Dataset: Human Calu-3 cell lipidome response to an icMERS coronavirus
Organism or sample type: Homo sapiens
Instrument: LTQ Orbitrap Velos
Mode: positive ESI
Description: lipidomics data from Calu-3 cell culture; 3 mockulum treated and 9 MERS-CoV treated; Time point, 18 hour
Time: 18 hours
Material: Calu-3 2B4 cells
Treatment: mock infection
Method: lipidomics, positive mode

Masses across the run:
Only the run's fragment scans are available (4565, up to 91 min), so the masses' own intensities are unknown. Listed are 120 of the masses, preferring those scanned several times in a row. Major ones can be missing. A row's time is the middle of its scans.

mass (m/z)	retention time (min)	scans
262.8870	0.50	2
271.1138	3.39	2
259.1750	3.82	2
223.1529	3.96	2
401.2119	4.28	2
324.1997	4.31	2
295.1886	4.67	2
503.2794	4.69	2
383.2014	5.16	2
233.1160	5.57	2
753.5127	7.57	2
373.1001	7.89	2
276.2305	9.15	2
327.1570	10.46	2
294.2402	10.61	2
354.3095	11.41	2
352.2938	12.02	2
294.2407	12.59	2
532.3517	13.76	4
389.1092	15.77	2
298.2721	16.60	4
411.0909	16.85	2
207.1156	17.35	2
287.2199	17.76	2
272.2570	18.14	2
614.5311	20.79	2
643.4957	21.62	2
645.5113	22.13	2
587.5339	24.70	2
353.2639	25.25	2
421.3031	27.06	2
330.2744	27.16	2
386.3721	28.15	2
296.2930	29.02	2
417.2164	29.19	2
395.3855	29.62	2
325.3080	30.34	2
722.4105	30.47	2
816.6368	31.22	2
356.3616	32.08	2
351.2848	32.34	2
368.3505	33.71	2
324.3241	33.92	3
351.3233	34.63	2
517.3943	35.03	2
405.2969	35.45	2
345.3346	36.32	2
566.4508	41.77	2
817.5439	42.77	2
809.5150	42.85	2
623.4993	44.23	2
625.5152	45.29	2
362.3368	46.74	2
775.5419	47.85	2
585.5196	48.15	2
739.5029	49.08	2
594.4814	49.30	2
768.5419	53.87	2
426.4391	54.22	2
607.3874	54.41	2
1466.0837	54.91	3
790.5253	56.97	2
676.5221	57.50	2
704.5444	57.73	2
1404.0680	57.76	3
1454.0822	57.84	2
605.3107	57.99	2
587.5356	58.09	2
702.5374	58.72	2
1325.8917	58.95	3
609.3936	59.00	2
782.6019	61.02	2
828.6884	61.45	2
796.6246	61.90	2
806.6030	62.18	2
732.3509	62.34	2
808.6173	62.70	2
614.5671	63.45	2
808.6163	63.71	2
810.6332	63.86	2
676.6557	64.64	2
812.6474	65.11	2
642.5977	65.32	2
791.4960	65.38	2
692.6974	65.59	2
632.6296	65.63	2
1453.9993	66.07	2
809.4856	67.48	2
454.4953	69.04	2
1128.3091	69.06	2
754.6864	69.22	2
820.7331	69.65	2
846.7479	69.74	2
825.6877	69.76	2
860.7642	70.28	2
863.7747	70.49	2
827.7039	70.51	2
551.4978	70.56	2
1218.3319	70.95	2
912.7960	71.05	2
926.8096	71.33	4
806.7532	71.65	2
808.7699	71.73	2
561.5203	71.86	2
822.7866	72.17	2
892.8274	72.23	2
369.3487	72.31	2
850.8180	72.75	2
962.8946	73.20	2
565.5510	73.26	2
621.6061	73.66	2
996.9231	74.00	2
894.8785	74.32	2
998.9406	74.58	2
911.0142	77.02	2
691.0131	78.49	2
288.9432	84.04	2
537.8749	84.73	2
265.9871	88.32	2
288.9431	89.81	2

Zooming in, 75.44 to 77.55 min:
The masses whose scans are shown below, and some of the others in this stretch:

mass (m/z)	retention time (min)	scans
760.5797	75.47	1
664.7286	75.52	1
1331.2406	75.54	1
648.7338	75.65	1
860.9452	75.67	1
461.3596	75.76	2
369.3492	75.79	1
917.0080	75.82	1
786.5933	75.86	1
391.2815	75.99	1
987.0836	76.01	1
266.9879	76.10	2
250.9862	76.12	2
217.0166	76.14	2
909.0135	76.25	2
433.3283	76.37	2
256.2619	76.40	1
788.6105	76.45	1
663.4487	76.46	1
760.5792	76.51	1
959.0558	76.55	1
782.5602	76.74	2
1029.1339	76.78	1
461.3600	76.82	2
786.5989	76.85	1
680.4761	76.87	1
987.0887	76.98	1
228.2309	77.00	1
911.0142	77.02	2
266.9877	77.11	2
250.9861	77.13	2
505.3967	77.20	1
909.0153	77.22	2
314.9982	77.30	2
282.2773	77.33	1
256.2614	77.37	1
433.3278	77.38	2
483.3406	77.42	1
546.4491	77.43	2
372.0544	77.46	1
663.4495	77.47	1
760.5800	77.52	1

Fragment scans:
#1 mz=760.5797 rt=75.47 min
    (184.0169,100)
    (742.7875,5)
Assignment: The ion is C42H83NO8P+. This scan alone may not settle the call.

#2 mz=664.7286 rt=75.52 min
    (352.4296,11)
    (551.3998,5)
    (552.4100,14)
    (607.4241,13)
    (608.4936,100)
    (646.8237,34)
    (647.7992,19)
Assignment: Reads as inorganic or metal-containing ion. This scan alone may not settle the call.

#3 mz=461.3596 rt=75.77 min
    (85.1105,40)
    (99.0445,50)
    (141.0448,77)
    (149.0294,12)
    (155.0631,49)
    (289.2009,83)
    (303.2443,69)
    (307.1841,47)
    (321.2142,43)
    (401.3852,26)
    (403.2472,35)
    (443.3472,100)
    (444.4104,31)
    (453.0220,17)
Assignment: Ion formula probably C29H49O4+. This scan alone may not settle the call. Much of the strong signal is not assigned to this ion.

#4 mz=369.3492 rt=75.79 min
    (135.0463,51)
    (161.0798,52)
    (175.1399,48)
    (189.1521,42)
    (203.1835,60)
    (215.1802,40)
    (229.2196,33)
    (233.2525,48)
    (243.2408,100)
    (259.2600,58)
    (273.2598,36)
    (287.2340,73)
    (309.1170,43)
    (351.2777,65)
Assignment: The ion is C27H45+. This scan alone may not settle the call. Much of the strong signal is not assigned to this ion.

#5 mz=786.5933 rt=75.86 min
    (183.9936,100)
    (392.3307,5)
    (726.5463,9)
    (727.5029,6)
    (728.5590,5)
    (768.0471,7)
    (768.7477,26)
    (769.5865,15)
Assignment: Ion formula probably C44H85NO8P+. This scan alone may not settle the call.
Fragment ions:
392.3307 = C28H42N+
728.5590 = C41H79NO7P+ loss of C3H6O

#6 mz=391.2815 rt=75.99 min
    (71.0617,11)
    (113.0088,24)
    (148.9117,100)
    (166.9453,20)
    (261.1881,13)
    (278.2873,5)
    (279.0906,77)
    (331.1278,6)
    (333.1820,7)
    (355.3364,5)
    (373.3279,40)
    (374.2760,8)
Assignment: Ion formula probably C24H39O4+. Much of the strong signal is not assigned to this ion.

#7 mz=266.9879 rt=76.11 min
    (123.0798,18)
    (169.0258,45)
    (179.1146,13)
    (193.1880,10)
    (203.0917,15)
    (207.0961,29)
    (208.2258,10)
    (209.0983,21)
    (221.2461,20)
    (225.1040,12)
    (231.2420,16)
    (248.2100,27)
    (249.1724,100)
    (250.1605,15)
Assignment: Reads as inorganic or metal-containing ion. This scan alone may not settle the call.

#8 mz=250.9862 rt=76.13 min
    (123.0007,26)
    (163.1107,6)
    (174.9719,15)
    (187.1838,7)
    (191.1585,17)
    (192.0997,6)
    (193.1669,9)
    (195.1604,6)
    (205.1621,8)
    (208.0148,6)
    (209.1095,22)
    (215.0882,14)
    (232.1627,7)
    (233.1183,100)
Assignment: Reads as inorganic or metal-containing ion. This scan alone may not settle the call.

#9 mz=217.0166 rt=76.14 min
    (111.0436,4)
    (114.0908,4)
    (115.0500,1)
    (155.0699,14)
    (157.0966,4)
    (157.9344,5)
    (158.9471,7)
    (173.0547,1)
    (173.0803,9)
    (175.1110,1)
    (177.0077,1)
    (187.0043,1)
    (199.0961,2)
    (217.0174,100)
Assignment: By mass alone: 111.0436 C6H7O2+.

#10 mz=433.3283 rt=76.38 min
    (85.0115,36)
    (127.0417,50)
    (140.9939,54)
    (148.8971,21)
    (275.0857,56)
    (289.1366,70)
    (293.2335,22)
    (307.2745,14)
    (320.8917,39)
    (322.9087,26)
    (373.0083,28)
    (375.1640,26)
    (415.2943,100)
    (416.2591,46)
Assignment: Ion formula probably C27H45O4+. This scan alone may not settle the call. Much of the strong signal is not assigned to this ion.

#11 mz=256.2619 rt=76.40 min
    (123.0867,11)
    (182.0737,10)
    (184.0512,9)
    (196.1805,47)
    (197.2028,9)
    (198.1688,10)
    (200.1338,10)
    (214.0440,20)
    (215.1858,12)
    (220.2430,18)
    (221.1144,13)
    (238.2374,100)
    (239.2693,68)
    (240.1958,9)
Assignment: Ion formula probably C16H34NO+. Much of the strong signal is not assigned to this ion.

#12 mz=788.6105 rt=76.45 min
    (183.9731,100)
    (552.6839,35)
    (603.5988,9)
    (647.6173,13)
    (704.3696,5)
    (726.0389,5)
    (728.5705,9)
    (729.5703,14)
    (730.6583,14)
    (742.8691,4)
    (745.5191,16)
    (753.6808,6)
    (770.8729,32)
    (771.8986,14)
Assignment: Ion formula probably C44H87NO8P+. Much of the strong signal is not assigned to this ion.

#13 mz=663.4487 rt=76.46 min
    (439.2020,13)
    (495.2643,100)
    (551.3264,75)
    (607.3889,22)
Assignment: Tentatively Tris(2,4-di-tert-butylphenyl)phosphate, CC(C)(C)c1ccc(OP(=O)(Oc2ccc(C(C)(C)C)cc2C(C)(C)C)Oc2ccc(C(C)(C)C)cc2C(C)(C)C)c(C(C)(C)C)c1 (C42H63O4P, [M+H]+). Likely class: Organic phosphoric acids and derivatives.
Chance of each structure for C42H63O4P [M+H]+:
Tris(2,4-di-tert-butylphenyl)phosphate, CC(C)(C)c1ccc(OP(=O)(Oc2ccc(C(C)(C)C)cc2C(C)(C)C)Oc2ccc(C(C)(C)C)cc2C(C)(C)C)c(C(C)(C)C)c1: 0.54
tris(3,5-ditert-butylphenyl) phosphate, CC(C)(C)c1cc(OP(=O)(Oc2cc(C(C)(C)C)cc(C(C)(C)C)c2)Oc2cc(C(C)(C)C)cc(C(C)(C)C)c2)cc(C(C)(C)C)c1: 0.04
none of these: 0.42
Fragment ions:
439.2020 = C26H32O4P+
495.2643 = C30H40O4P+
551.3264 = C34H48O4P+
607.3889 = C38H56O4P+ loss of C4H8

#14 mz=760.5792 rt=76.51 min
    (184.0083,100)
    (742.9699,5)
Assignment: The ion is C42H83NO8P+.

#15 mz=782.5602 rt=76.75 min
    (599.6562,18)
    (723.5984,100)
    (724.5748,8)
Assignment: The ion is C42H82NNaO8P+. This scan alone may not settle the call.

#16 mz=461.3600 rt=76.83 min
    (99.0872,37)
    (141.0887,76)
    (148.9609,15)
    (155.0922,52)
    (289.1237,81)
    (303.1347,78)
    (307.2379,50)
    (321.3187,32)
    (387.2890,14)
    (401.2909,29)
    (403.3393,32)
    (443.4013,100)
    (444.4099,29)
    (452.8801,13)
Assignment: Ion formula probably C29H49O4+. This scan alone may not settle the call. Much of the strong signal is not assigned to this ion.

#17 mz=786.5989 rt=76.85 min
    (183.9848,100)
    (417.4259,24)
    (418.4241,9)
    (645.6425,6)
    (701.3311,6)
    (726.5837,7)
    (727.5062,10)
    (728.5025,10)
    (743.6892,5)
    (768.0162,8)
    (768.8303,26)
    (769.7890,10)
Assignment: Ion formula probably C44H85NO8P+. This scan alone may not settle the call.

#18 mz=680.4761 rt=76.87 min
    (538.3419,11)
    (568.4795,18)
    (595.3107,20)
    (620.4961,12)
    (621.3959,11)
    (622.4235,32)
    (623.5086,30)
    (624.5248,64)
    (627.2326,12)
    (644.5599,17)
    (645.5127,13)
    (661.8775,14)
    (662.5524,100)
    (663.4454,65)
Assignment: Ion formula probably C42H67NO4P+. Another ion of the same compound would help confirm this.

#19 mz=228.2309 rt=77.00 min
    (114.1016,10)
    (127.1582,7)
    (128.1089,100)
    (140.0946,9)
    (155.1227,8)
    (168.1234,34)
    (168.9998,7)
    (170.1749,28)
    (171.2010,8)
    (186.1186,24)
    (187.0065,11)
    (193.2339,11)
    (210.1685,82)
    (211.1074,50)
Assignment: Ion formula probably C14H30NO+. This scan alone may not settle the call. Much of the strong signal is not assigned to this ion.

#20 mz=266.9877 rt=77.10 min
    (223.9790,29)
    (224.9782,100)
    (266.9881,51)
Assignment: Reads as inorganic or metal-containing ion.

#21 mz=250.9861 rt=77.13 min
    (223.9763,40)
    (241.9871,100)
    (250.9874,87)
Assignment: Reads as inorganic or metal-containing ion.

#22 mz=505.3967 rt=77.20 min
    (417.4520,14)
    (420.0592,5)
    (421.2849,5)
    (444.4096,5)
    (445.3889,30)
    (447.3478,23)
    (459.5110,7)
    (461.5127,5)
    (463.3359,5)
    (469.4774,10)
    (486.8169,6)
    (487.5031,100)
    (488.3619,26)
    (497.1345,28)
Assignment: Ion formula probably C30H53N2O4+. This scan alone may not settle the call.

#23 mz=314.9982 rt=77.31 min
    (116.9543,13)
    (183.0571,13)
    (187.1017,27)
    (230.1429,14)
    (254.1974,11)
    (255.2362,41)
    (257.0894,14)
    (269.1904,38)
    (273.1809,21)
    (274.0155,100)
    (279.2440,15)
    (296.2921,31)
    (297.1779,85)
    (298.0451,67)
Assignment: Reads as inorganic or metal-containing ion. This scan alone may not settle the call.

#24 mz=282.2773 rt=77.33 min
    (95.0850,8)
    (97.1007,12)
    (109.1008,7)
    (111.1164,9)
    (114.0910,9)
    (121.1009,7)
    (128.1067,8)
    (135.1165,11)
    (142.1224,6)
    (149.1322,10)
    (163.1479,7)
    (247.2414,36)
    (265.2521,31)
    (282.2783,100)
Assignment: Tentatively the lipid FA 18:1 amide (C18H35NO, [M+H]+).
Fragment ions:
95.0850 = C7H11+
97.1007 = C7H13+
109.1008 = C8H13+
111.1164 = C8H15+
114.0910 = C6H12NO+
121.1009 = C9H13+
128.1067 = C7H14NO+
135.1165 = C10H15+
142.1224 = C8H16NO+
149.1322 = C11H17+
247.2414 = C18H31+ loss of H2O + NH3
265.2521 = C18H33O+ loss of NH3
282.2783 = precursor

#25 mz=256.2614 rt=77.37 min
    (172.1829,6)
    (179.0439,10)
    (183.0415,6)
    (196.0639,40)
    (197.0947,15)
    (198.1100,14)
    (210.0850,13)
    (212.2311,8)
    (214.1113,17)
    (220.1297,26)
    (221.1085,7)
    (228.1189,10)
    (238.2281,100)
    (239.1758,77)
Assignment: Ion formula probably C16H34NO+. Much of the strong signal is not assigned to this ion.

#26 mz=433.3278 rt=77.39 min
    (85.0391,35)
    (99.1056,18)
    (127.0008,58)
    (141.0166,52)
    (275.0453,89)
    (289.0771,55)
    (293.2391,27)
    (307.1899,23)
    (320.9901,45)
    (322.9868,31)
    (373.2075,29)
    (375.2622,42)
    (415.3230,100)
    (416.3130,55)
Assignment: Ion formula probably C27H45O4+. Much of the strong signal is not assigned to this ion.

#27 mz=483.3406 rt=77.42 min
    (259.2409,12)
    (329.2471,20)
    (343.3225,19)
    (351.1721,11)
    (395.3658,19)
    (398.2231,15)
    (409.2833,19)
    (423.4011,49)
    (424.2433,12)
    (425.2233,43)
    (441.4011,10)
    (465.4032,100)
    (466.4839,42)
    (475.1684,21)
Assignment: Ion formula probably C29H48NaO4+. Another ion of the same compound would help confirm this.

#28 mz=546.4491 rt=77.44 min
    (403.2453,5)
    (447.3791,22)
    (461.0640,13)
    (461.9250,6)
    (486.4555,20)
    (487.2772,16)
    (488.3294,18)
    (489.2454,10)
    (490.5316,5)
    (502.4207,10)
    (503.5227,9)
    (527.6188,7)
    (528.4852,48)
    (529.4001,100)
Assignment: Ion formula probably C34H60NO4+. This scan alone may not settle the call.

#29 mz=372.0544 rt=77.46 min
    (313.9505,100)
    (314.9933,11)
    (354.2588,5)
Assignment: Reads as inorganic or metal-containing ion. This scan alone may not settle the call.

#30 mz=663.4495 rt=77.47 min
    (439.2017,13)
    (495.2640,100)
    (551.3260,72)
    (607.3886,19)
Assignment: Tentatively Tris(2,4-di-tert-butylphenyl)phosphate, CC(C)(C)c1ccc(OP(=O)(Oc2ccc(C(C)(C)C)cc2C(C)(C)C)Oc2ccc(C(C)(C)C)cc2C(C)(C)C)c(C(C)(C)C)c1 (C42H63O4P, [M+H]+).
Chance of each structure for C42H63O4P [M+H]+:
Tris(2,4-di-tert-butylphenyl)phosphate, CC(C)(C)c1ccc(OP(=O)(Oc2ccc(C(C)(C)C)cc2C(C)(C)C)Oc2ccc(C(C)(C)C)cc2C(C)(C)C)c(C(C)(C)C)c1: 0.54
tris(3,5-ditert-butylphenyl) phosphate, CC(C)(C)c1cc(OP(=O)(Oc2cc(C(C)(C)C)cc(C(C)(C)C)c2)Oc2cc(C(C)(C)C)cc(C(C)(C)C)c2)cc(C(C)(C)C)c1: 0.04
none of these: 0.42
Fragment ions:
439.2017 = C26H32O4P+
495.2640 = C30H40O4P+
551.3260 = C34H48O4P+
607.3886 = C38H56O4P+ loss of C4H8

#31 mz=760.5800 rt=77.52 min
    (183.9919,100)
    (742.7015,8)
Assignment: Ion formula probably C42H83NO8P+. This scan alone may not settle the call.
Fragment ions:
183.9919 = C7H5O4P+•

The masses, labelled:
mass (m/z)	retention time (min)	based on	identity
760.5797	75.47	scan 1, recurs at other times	probably C42H83NO8P+ (perhaps background, or a peak's tail)
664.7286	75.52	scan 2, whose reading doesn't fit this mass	unlabelled
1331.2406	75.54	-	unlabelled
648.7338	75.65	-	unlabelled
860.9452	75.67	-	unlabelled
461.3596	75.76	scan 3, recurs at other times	tentatively C29H49O4+ (the spectrum may be mixed) (perhaps background, or a peak's tail)
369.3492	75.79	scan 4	probably C27H45+ (the spectrum may be mixed)
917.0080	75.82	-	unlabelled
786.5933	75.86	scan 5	tentatively C44H85NO8P+
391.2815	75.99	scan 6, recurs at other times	tentatively C24H39O4+ (the spectrum may be mixed) (perhaps background, or a peak's tail)
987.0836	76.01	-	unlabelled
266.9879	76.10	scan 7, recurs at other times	probably an inorganic or metal-containing ion (perhaps background, or a peak's tail)
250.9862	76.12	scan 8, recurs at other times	probably an inorganic or metal-containing ion (perhaps background, or a peak's tail)
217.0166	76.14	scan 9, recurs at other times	unlabelled (perhaps background, or a peak's tail)
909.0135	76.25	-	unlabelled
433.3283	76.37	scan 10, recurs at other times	tentatively C27H45O4+ (the spectrum may be mixed) (perhaps background, or a peak's tail)
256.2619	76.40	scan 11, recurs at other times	tentatively C16H34NO+ (the spectrum may be mixed) (perhaps background, or a peak's tail)
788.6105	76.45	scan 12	tentatively C44H87NO8P+ (the spectrum may be mixed)
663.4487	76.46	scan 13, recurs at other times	tentatively Tris(2,4-di-tert-butylphenyl)phosphate, C42H63O4P [M+H]+, usually a lab contaminant (perhaps background, or a peak's tail)
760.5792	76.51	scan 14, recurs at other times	probably C42H83NO8P+ (perhaps background, or a peak's tail)
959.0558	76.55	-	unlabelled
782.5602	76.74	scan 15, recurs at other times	probably C42H82NNaO8P+ (perhaps background, or a peak's tail)
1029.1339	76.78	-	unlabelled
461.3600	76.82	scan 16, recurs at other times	tentatively C29H49O4+ (the spectrum may be mixed) (perhaps background, or a peak's tail)
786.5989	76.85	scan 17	tentatively C44H85NO8P+
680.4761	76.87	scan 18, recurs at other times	tentatively C42H67NO4P+ (perhaps background, or a peak's tail)
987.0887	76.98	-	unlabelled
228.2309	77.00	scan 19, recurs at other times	tentatively C14H30NO+ (the spectrum may be mixed) (perhaps background, or a peak's tail)
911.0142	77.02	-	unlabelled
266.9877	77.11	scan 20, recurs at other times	probably an inorganic or metal-containing ion (perhaps background, or a peak's tail)
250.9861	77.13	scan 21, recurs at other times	probably an inorganic or metal-containing ion (perhaps background, or a peak's tail)
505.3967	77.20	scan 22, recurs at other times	tentatively C30H53N2O4+ (perhaps background, or a peak's tail)
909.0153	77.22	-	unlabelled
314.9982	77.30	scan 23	probably an inorganic or metal-containing ion
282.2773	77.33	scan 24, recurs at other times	tentatively FA 18:1 amide, C18H35NO [M+H]+, usually a lab contaminant (perhaps background, or a peak's tail)
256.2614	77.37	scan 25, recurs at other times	tentatively C16H34NO+ (the spectrum may be mixed) (perhaps background, or a peak's tail)
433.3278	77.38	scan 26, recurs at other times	tentatively C27H45O4+ (the spectrum may be mixed) (perhaps background, or a peak's tail)
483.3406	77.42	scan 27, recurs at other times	tentatively C29H48NaO4+ (perhaps background, or a peak's tail)
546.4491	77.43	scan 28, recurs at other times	tentatively C34H60NO4+ (perhaps background, or a peak's tail)
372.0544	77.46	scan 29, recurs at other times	probably an inorganic or metal-containing ion (perhaps background, or a peak's tail)
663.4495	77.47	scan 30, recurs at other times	tentatively Tris(2,4-di-tert-butylphenyl)phosphate, C42H63O4P [M+H]+, usually a lab contaminant (perhaps background, or a peak's tail)
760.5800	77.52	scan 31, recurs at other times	tentatively C42H83NO8P+ (perhaps background, or a peak's tail)